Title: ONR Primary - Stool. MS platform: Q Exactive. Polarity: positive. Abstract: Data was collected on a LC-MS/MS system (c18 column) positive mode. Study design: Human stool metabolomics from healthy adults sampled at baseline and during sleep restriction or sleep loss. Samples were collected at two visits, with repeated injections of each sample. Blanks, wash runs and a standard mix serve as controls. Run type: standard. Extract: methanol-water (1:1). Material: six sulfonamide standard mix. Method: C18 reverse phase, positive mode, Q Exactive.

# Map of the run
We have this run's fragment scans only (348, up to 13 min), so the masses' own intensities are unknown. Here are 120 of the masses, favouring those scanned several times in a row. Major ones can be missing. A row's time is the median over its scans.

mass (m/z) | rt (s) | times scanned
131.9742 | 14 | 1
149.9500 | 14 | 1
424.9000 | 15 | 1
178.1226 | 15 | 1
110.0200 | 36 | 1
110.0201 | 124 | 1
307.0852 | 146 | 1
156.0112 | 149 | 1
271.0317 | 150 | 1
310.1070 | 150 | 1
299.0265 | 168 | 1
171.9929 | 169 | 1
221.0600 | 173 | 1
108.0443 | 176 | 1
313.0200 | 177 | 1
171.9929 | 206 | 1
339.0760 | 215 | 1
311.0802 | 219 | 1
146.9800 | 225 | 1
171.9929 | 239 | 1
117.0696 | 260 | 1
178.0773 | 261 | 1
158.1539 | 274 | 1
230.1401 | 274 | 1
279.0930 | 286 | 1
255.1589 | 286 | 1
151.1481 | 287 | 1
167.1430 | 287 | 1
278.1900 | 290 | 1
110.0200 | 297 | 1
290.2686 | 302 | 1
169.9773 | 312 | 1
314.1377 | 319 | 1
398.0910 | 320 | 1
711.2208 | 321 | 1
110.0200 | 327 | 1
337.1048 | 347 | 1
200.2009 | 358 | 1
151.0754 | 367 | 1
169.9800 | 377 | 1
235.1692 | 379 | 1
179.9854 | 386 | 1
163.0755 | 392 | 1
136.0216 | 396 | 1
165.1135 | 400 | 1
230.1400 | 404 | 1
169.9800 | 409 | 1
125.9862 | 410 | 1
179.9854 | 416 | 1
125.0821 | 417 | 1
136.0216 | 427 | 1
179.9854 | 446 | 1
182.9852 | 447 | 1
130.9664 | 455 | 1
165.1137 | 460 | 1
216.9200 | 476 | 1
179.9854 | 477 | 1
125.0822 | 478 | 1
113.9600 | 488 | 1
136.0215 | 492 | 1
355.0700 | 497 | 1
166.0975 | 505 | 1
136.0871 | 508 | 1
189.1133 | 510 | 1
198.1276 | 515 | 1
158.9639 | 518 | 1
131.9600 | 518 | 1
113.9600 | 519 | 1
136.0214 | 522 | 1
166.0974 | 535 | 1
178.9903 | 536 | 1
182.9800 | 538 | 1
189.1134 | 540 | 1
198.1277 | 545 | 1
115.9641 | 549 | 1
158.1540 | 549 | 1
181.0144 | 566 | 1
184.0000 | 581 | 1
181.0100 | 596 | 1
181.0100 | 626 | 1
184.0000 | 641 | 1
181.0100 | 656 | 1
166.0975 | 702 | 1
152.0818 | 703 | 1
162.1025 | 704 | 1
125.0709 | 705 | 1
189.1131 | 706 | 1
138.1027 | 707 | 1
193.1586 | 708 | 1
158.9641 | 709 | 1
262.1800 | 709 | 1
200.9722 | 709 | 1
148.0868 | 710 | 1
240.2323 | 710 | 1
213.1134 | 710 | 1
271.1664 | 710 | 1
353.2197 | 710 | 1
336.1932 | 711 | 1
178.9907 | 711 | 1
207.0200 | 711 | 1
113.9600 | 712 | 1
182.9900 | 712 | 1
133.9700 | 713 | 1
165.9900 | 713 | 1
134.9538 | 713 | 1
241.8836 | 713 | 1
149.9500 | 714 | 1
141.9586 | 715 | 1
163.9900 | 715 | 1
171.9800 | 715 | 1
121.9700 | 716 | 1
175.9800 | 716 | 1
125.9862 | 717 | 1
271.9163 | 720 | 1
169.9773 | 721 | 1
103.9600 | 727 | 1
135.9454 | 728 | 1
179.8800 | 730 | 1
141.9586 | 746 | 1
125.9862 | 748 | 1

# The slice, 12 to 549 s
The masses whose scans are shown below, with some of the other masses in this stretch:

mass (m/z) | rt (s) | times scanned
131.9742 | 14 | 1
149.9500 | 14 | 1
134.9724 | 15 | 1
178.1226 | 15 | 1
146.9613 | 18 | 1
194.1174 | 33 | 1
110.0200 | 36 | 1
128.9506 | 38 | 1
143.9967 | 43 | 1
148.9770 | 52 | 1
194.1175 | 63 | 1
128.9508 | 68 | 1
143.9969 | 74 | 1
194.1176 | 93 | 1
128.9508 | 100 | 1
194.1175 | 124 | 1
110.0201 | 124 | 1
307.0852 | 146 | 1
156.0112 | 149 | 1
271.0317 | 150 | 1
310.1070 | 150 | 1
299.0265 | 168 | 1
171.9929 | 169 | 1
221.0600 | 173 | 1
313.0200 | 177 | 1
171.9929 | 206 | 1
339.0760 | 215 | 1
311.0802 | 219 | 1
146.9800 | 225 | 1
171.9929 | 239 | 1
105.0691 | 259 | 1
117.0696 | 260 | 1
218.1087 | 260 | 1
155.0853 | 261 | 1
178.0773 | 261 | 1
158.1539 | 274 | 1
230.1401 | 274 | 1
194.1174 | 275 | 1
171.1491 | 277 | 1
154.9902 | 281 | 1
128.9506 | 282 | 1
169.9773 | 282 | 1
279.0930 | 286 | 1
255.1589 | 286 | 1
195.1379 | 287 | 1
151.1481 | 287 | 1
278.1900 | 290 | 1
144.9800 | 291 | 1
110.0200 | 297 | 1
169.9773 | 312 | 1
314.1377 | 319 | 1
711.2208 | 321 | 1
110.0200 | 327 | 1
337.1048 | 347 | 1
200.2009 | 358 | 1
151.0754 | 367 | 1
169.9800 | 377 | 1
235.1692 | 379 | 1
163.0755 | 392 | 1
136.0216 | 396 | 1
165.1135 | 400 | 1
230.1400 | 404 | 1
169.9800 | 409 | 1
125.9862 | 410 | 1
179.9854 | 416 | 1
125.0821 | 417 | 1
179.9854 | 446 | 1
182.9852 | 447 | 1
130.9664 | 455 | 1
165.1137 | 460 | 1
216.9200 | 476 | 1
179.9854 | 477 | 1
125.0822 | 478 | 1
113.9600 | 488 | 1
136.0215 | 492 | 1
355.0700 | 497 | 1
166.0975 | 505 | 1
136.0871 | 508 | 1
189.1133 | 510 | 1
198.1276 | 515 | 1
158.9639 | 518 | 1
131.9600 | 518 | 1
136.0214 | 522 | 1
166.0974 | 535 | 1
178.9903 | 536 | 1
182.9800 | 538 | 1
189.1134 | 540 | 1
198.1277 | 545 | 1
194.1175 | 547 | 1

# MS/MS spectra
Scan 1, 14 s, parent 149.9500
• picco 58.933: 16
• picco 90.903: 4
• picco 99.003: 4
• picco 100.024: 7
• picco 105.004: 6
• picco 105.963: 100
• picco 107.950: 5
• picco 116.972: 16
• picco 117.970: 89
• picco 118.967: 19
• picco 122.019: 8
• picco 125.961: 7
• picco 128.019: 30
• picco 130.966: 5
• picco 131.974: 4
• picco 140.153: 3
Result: Reads as inorganic or metal-containing ion.

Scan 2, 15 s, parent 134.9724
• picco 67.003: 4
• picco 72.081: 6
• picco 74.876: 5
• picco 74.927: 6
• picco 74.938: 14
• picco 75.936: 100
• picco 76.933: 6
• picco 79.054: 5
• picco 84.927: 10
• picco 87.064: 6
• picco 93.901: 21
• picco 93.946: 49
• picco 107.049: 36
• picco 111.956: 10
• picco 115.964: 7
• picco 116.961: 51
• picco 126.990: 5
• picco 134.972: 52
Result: Reads as inorganic or metal-containing ion.

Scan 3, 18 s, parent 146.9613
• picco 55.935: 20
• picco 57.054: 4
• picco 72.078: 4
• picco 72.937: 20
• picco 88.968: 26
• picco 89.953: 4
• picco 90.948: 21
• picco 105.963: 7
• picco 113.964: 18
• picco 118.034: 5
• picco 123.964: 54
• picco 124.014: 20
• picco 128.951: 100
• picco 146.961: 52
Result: Reads as inorganic or metal-containing ion.

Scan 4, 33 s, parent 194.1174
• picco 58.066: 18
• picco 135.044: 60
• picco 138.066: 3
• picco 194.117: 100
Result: [M]+ of C11H16NO2; a weak lead is (4-carboxyphenyl)methyl-trimethylazanium, C[N+](C)(C)Cc1ccc(C(=O)O)cc1 or something close to it.
Assigned peaks: 58.066 = C3H8N+ | 135.044 = C8H7O2+ | 194.117 = C11H16NO2+ precursor
Possible structures for C11H16NO2 [M]+ (probability): 35% (4-carboxyphenyl)methyl-trimethylazanium, C[N+](C)(C)Cc1ccc(C(=O)O)cc1 | 6% (3-carboxyphenyl)methyl-trimethylazanium, C[N+](C)(C)Cc1cccc(C(=O)O)c1 | 59% none of these

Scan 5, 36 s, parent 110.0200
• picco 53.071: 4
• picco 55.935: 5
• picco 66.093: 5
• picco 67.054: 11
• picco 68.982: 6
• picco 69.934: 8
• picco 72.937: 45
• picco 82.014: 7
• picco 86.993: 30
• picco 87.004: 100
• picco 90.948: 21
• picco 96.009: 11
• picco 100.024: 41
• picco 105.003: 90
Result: Reads as inorganic or metal-containing ion. This scan alone may not settle the call.

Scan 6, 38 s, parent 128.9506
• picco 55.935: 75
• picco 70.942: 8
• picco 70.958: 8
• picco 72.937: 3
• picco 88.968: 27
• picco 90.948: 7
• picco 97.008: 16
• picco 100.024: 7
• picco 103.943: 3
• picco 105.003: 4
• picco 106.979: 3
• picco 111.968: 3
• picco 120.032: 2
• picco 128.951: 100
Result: Reads as inorganic or metal-containing ion.

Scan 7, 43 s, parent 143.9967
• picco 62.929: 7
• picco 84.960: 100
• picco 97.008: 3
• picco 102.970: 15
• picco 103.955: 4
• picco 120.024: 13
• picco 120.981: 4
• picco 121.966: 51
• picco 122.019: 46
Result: Reads as inorganic or metal-containing ion. This scan alone may not settle the call.

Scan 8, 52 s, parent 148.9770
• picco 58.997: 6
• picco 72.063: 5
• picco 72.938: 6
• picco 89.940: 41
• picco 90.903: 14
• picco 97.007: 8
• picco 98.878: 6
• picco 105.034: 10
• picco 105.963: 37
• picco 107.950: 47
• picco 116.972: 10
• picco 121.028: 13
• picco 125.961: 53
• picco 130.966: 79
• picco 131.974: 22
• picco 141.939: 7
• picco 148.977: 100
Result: Reads as inorganic or metal-containing ion.

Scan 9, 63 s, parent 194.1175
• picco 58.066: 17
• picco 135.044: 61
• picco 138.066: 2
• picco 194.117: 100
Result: Ion formula probably C11H16NO2+.
Assigned peaks: 58.066 = C3H8N+ | 135.044 = C8H7O2+ | 194.117 = C11H16NO2+ precursor
Possible structures for C11H16NO2 [M]+ (probability): 28% (3-carboxyphenyl)methyl-trimethylazanium, C[N+](C)(C)Cc1cccc(C(=O)O)c1 | 5% (4-carboxyphenyl)methyl-trimethylazanium, C[N+](C)(C)Cc1ccc(C(=O)O)cc1 | 67% none of these

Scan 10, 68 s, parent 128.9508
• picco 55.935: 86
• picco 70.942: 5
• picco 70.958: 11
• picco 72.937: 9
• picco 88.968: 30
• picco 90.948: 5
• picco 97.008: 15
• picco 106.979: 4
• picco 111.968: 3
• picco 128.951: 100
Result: Reads as inorganic or metal-containing ion.

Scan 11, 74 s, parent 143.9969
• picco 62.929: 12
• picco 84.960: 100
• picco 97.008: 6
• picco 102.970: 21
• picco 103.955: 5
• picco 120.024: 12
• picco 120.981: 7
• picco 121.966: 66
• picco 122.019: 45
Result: Reads as inorganic or metal-containing ion. This scan alone may not settle the call.

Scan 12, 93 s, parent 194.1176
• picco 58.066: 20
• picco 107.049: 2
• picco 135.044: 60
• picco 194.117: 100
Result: Ion C11H16NO2+, likely [M]+ of C11H16NO2; structure open.
Assigned peaks: 58.066 = C3H8N+ | 135.044 = C8H7O2+ | 194.117 = C11H16NO2+ precursor
Possible structures for C11H16NO2 [M]+ (probability): 54% (4-carboxyphenyl)methyl-trimethylazanium, C[N+](C)(C)Cc1ccc(C(=O)O)cc1 | 6% (3-carboxyphenyl)methyl-trimethylazanium, C[N+](C)(C)Cc1cccc(C(=O)O)c1 | 40% none of these

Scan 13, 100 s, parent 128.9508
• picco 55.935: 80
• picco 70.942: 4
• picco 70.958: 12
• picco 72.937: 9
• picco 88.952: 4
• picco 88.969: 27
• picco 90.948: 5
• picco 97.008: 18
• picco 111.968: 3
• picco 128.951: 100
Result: Reads as inorganic or metal-containing ion.

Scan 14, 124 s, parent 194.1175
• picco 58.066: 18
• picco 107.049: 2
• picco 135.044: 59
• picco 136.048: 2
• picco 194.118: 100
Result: Ion C11H16NO2+, likely [M]+ of C11H16NO2; structure open.
Assigned peaks: 58.066 = C3H8N+ | 135.044 = C8H7O2+ | 194.118 = C11H16NO2+ precursor
Possible structures for C11H16NO2 [M]+ (probability): 54% (4-carboxyphenyl)methyl-trimethylazanium, C[N+](C)(C)Cc1ccc(C(=O)O)cc1 | 6% (3-carboxyphenyl)methyl-trimethylazanium, C[N+](C)(C)Cc1cccc(C(=O)O)c1 | 40% none of these

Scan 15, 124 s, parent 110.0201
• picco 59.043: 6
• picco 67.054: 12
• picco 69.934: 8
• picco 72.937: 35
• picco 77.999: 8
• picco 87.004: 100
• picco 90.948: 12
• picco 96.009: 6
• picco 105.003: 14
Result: Reads as inorganic or metal-containing ion. This scan alone may not settle the call.

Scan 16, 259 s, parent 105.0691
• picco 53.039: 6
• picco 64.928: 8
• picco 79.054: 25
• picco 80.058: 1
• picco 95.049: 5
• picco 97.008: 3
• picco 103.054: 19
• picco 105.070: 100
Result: Composition C8H9+; not identified further.

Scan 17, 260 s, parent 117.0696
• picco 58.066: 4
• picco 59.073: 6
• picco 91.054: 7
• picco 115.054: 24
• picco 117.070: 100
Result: Composition C9H9+; not identified further.

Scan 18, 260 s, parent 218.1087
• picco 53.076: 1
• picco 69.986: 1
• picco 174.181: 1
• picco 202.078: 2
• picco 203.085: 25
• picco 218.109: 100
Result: Ion formula probably C12H13FN3+.
Assigned peaks: 202.078 = C11H9FN3+ | 203.085 = C11H10FN3+• | 218.109 = C12H13FN3+ precursor

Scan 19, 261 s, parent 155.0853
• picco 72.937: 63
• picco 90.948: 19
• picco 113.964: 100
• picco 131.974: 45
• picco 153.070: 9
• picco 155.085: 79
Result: Ion formula probably C12H11+. Possibly formed in the source. Some main peaks are unassigned, so the spectrum may be mixed.

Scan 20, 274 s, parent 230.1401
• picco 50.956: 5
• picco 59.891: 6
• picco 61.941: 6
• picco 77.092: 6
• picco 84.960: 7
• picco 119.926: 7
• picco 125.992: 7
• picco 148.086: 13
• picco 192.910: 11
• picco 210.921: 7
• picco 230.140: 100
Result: Ion formula probably C12H16N5+. This scan alone may not settle the call.

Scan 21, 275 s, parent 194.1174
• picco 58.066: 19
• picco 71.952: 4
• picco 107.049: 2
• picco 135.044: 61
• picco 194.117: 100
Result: Ion C11H16NO2+, likely [M]+ of C11H16NO2; structure open.
Assigned peaks: 58.066 = C3H8N+ | 135.044 = C8H7O2+ | 194.117 = C11H16NO2+ precursor
Possible structures for C11H16NO2 [M]+ (probability): 54% (4-carboxyphenyl)methyl-trimethylazanium, C[N+](C)(C)Cc1ccc(C(=O)O)cc1 | 6% (3-carboxyphenyl)methyl-trimethylazanium, C[N+](C)(C)Cc1cccc(C(=O)O)c1 | 40% none of these

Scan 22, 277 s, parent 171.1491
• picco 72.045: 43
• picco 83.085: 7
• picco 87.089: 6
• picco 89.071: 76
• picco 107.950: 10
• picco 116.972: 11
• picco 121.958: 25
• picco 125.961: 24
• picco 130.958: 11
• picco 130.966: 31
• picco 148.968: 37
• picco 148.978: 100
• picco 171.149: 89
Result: Ion C9H19N2O+, likely [M+H]+ of C9H18N2O; structure open. Some main peaks are unassigned, so the spectrum may be mixed.

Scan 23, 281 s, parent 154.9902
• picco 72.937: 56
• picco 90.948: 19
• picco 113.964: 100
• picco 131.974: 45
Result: Reads as inorganic or metal-containing ion.

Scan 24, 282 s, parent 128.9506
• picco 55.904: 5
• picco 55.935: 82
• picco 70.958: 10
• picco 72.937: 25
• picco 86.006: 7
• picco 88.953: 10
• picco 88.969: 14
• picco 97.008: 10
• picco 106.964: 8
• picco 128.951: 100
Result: Reads as inorganic or metal-containing ion.

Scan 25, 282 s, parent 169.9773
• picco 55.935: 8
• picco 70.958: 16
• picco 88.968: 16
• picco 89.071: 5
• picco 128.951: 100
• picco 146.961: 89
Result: Reads as inorganic or metal-containing ion.

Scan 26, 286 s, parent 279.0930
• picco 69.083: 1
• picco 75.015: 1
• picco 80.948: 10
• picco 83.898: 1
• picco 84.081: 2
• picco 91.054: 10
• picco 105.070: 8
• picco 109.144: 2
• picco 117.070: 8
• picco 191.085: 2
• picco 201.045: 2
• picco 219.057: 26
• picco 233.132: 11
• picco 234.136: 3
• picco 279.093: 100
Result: Ion formula probably C18H16OP+.

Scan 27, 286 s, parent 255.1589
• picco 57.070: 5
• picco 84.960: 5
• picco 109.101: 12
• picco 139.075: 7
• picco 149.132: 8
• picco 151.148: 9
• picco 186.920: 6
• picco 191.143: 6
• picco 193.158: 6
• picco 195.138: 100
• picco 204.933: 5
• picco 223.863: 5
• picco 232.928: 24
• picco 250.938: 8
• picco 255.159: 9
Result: Ion C14H23O4+, likely [M+H]+ of C14H22O4; structure open.
Assigned peaks: 57.070 = C4H9+ | 109.101 = C8H13+ | 139.075 = C8H11O2+ | 149.132 = C11H17+ | 151.148 = C11H19+ | 191.143 = C13H19O+ | 195.138 = C12H19O2+ | 255.159 = C14H23O4+ precursor

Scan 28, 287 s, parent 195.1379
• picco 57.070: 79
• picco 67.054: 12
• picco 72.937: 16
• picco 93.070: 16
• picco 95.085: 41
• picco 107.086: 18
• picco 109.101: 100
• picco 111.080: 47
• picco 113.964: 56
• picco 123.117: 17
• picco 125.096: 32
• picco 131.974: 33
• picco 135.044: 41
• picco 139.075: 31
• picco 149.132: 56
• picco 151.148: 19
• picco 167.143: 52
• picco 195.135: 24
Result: Ion C12H19O2+, likely [M+H]+ of C12H18O2; structure open.
Assigned peaks: 57.070 = C4H9+ | 67.054 = C5H7+ | 93.070 = C7H9+ | 95.085 = C7H11+ | 107.086 = C8H11+ | 109.101 = C8H13+ | 111.080 = C7H11O+ | 123.117 = C9H15+ | 125.096 = C8H13O+ | 139.075 = C8H11O2+ | 149.132 = C11H17+ | 151.148 = C11H19+ | 167.143 = C11H19O+

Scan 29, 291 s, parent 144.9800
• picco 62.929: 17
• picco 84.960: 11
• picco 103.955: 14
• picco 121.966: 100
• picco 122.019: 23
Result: Reads as inorganic or metal-containing ion.

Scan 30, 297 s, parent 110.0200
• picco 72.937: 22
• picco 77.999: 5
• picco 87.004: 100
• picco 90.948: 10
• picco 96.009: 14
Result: Reads as inorganic or metal-containing ion.

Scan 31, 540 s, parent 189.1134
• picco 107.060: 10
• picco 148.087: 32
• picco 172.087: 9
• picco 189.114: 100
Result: Composition C10H13N4+; not identified further.
Assigned peaks: 107.060 = C6H7N2+ | 148.087 = C8H10N3+ | 172.087 = C10H10N3+ | 189.114 = C10H13N4+ precursor

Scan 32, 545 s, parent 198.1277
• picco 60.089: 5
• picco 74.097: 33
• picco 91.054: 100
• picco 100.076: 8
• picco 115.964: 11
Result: Composition C14H16N+; not identified further. Class: Benzene and substituted derivatives.
Assigned peaks: 91.054 = C7H7+

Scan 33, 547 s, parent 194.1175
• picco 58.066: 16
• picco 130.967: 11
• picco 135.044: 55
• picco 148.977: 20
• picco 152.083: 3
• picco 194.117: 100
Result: Ion C11H16NO2+, likely [M+H]+ of C11H15NO2; structure open.
Assigned peaks: 58.066 = C3H8N+ | 135.044 = C8H7O2+ | 194.117 = C11H16NO2+ precursor
Possible structures for C11H15NO2 [M+H]+ (probability): 9% 1,3-Benzodioxolylbutanamine, CCC(N)Cc1ccc2c(c1)OCO2 | 7% CNC(C)Cc1cccc(C(=O)O)c1 (in silico) | 84% none of these

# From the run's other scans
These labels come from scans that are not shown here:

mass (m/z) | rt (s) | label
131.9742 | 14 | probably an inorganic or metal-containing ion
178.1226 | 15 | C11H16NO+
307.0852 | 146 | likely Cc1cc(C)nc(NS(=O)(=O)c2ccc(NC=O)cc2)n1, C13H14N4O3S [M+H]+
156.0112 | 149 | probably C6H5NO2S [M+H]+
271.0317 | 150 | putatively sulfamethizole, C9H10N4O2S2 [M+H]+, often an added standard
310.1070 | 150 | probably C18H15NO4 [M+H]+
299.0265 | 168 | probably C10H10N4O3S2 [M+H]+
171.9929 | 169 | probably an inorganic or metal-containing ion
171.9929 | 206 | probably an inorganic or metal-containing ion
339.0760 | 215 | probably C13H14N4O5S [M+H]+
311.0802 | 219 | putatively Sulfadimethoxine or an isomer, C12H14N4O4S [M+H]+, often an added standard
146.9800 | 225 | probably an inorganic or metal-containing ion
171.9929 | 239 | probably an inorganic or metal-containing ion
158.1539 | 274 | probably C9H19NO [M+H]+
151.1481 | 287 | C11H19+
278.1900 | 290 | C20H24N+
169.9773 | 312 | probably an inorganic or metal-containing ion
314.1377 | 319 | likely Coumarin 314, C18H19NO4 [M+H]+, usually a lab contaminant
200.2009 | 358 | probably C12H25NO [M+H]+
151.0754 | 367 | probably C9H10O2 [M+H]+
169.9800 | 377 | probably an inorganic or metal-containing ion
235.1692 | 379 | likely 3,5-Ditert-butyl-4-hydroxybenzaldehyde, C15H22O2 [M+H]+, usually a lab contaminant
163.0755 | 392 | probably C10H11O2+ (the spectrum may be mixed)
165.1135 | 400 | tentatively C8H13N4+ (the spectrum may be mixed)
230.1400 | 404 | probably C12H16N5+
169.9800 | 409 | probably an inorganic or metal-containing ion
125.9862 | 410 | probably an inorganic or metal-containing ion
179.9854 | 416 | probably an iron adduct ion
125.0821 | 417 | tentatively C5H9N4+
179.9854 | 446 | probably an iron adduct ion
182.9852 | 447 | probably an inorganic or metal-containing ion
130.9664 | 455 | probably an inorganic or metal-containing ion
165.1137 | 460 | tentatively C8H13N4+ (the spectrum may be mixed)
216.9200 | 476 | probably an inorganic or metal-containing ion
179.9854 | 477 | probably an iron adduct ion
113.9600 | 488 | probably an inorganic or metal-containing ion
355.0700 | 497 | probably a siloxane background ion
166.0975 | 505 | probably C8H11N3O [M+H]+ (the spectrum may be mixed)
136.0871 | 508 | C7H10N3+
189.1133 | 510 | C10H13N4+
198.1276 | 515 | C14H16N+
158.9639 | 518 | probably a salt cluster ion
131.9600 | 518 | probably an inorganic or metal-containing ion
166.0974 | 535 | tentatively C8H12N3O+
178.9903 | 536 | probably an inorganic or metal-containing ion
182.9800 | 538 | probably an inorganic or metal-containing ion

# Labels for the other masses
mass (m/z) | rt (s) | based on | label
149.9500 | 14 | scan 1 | probably an inorganic or metal-containing ion
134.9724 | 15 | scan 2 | probably an inorganic or metal-containing ion
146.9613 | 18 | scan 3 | probably an inorganic or metal-containing ion
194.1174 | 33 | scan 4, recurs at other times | tentatively (4-carboxyphenyl)methyl-trimethylazanium or an isomer, C11H16NO2 [M]+, usually a lab contaminant (perhaps background, or a peak's tail)
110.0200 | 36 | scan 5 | probably an inorganic or metal-containing ion
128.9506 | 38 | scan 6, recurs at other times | probably an inorganic or metal-containing ion (perhaps background, or a peak's tail)
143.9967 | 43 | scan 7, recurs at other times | probably an inorganic or metal-containing ion (perhaps background, or a peak's tail)
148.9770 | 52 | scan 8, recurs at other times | probably an inorganic or metal-containing ion (perhaps background, or a peak's tail)
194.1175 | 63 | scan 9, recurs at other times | tentatively C11H16NO2+ (perhaps background, or a peak's tail)
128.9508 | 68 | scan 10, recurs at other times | probably an inorganic or metal-containing ion (perhaps background, or a peak's tail)
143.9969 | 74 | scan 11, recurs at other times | probably an inorganic or metal-containing ion (perhaps background, or a peak's tail)
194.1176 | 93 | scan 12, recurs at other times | probably C11H16NO2 [M]+ (perhaps background, or a peak's tail)
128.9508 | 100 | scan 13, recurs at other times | probably an inorganic or metal-containing ion (perhaps background, or a peak's tail)
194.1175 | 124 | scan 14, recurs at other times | probably C11H16NO2 [M]+ (perhaps background, or a peak's tail)
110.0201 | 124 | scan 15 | probably an inorganic or metal-containing ion
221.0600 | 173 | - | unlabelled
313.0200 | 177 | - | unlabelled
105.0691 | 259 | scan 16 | probably C8H9+
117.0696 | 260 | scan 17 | probably C9H9+
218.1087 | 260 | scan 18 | tentatively C12H13FN3+
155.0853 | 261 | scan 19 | tentatively C12H11+ (the spectrum may be mixed)
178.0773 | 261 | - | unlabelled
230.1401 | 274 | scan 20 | tentatively C12H16N5+
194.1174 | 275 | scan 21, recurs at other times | probably C11H16NO2 [M]+ (perhaps background, or a peak's tail)
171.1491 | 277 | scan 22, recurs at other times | probably C9H18N2O [M+H]+ (the spectrum may be mixed) (perhaps background, or a peak's tail)
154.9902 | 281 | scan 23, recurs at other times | probably an inorganic or metal-containing ion (perhaps background, or a peak's tail)
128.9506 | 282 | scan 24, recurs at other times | probably an inorganic or metal-containing ion (perhaps background, or a peak's tail)
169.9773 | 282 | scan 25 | probably an inorganic or metal-containing ion
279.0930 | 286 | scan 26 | tentatively C18H16OP+
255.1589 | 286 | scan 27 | probably C14H22O4 [M+H]+
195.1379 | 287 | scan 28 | probably C12H18O2 [M+H]+
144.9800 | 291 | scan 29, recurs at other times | probably an inorganic or metal-containing ion (perhaps background, or a peak's tail)
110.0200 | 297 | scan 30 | probably an inorganic or metal-containing ion
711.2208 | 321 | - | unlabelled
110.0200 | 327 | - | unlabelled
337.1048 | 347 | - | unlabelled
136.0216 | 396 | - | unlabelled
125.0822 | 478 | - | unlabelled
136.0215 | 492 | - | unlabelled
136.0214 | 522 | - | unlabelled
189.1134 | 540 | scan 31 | C10H13N4+
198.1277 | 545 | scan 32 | C14H16N+
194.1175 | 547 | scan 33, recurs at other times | probably C11H15NO2 [M+H]+ (perhaps background, or a peak's tail)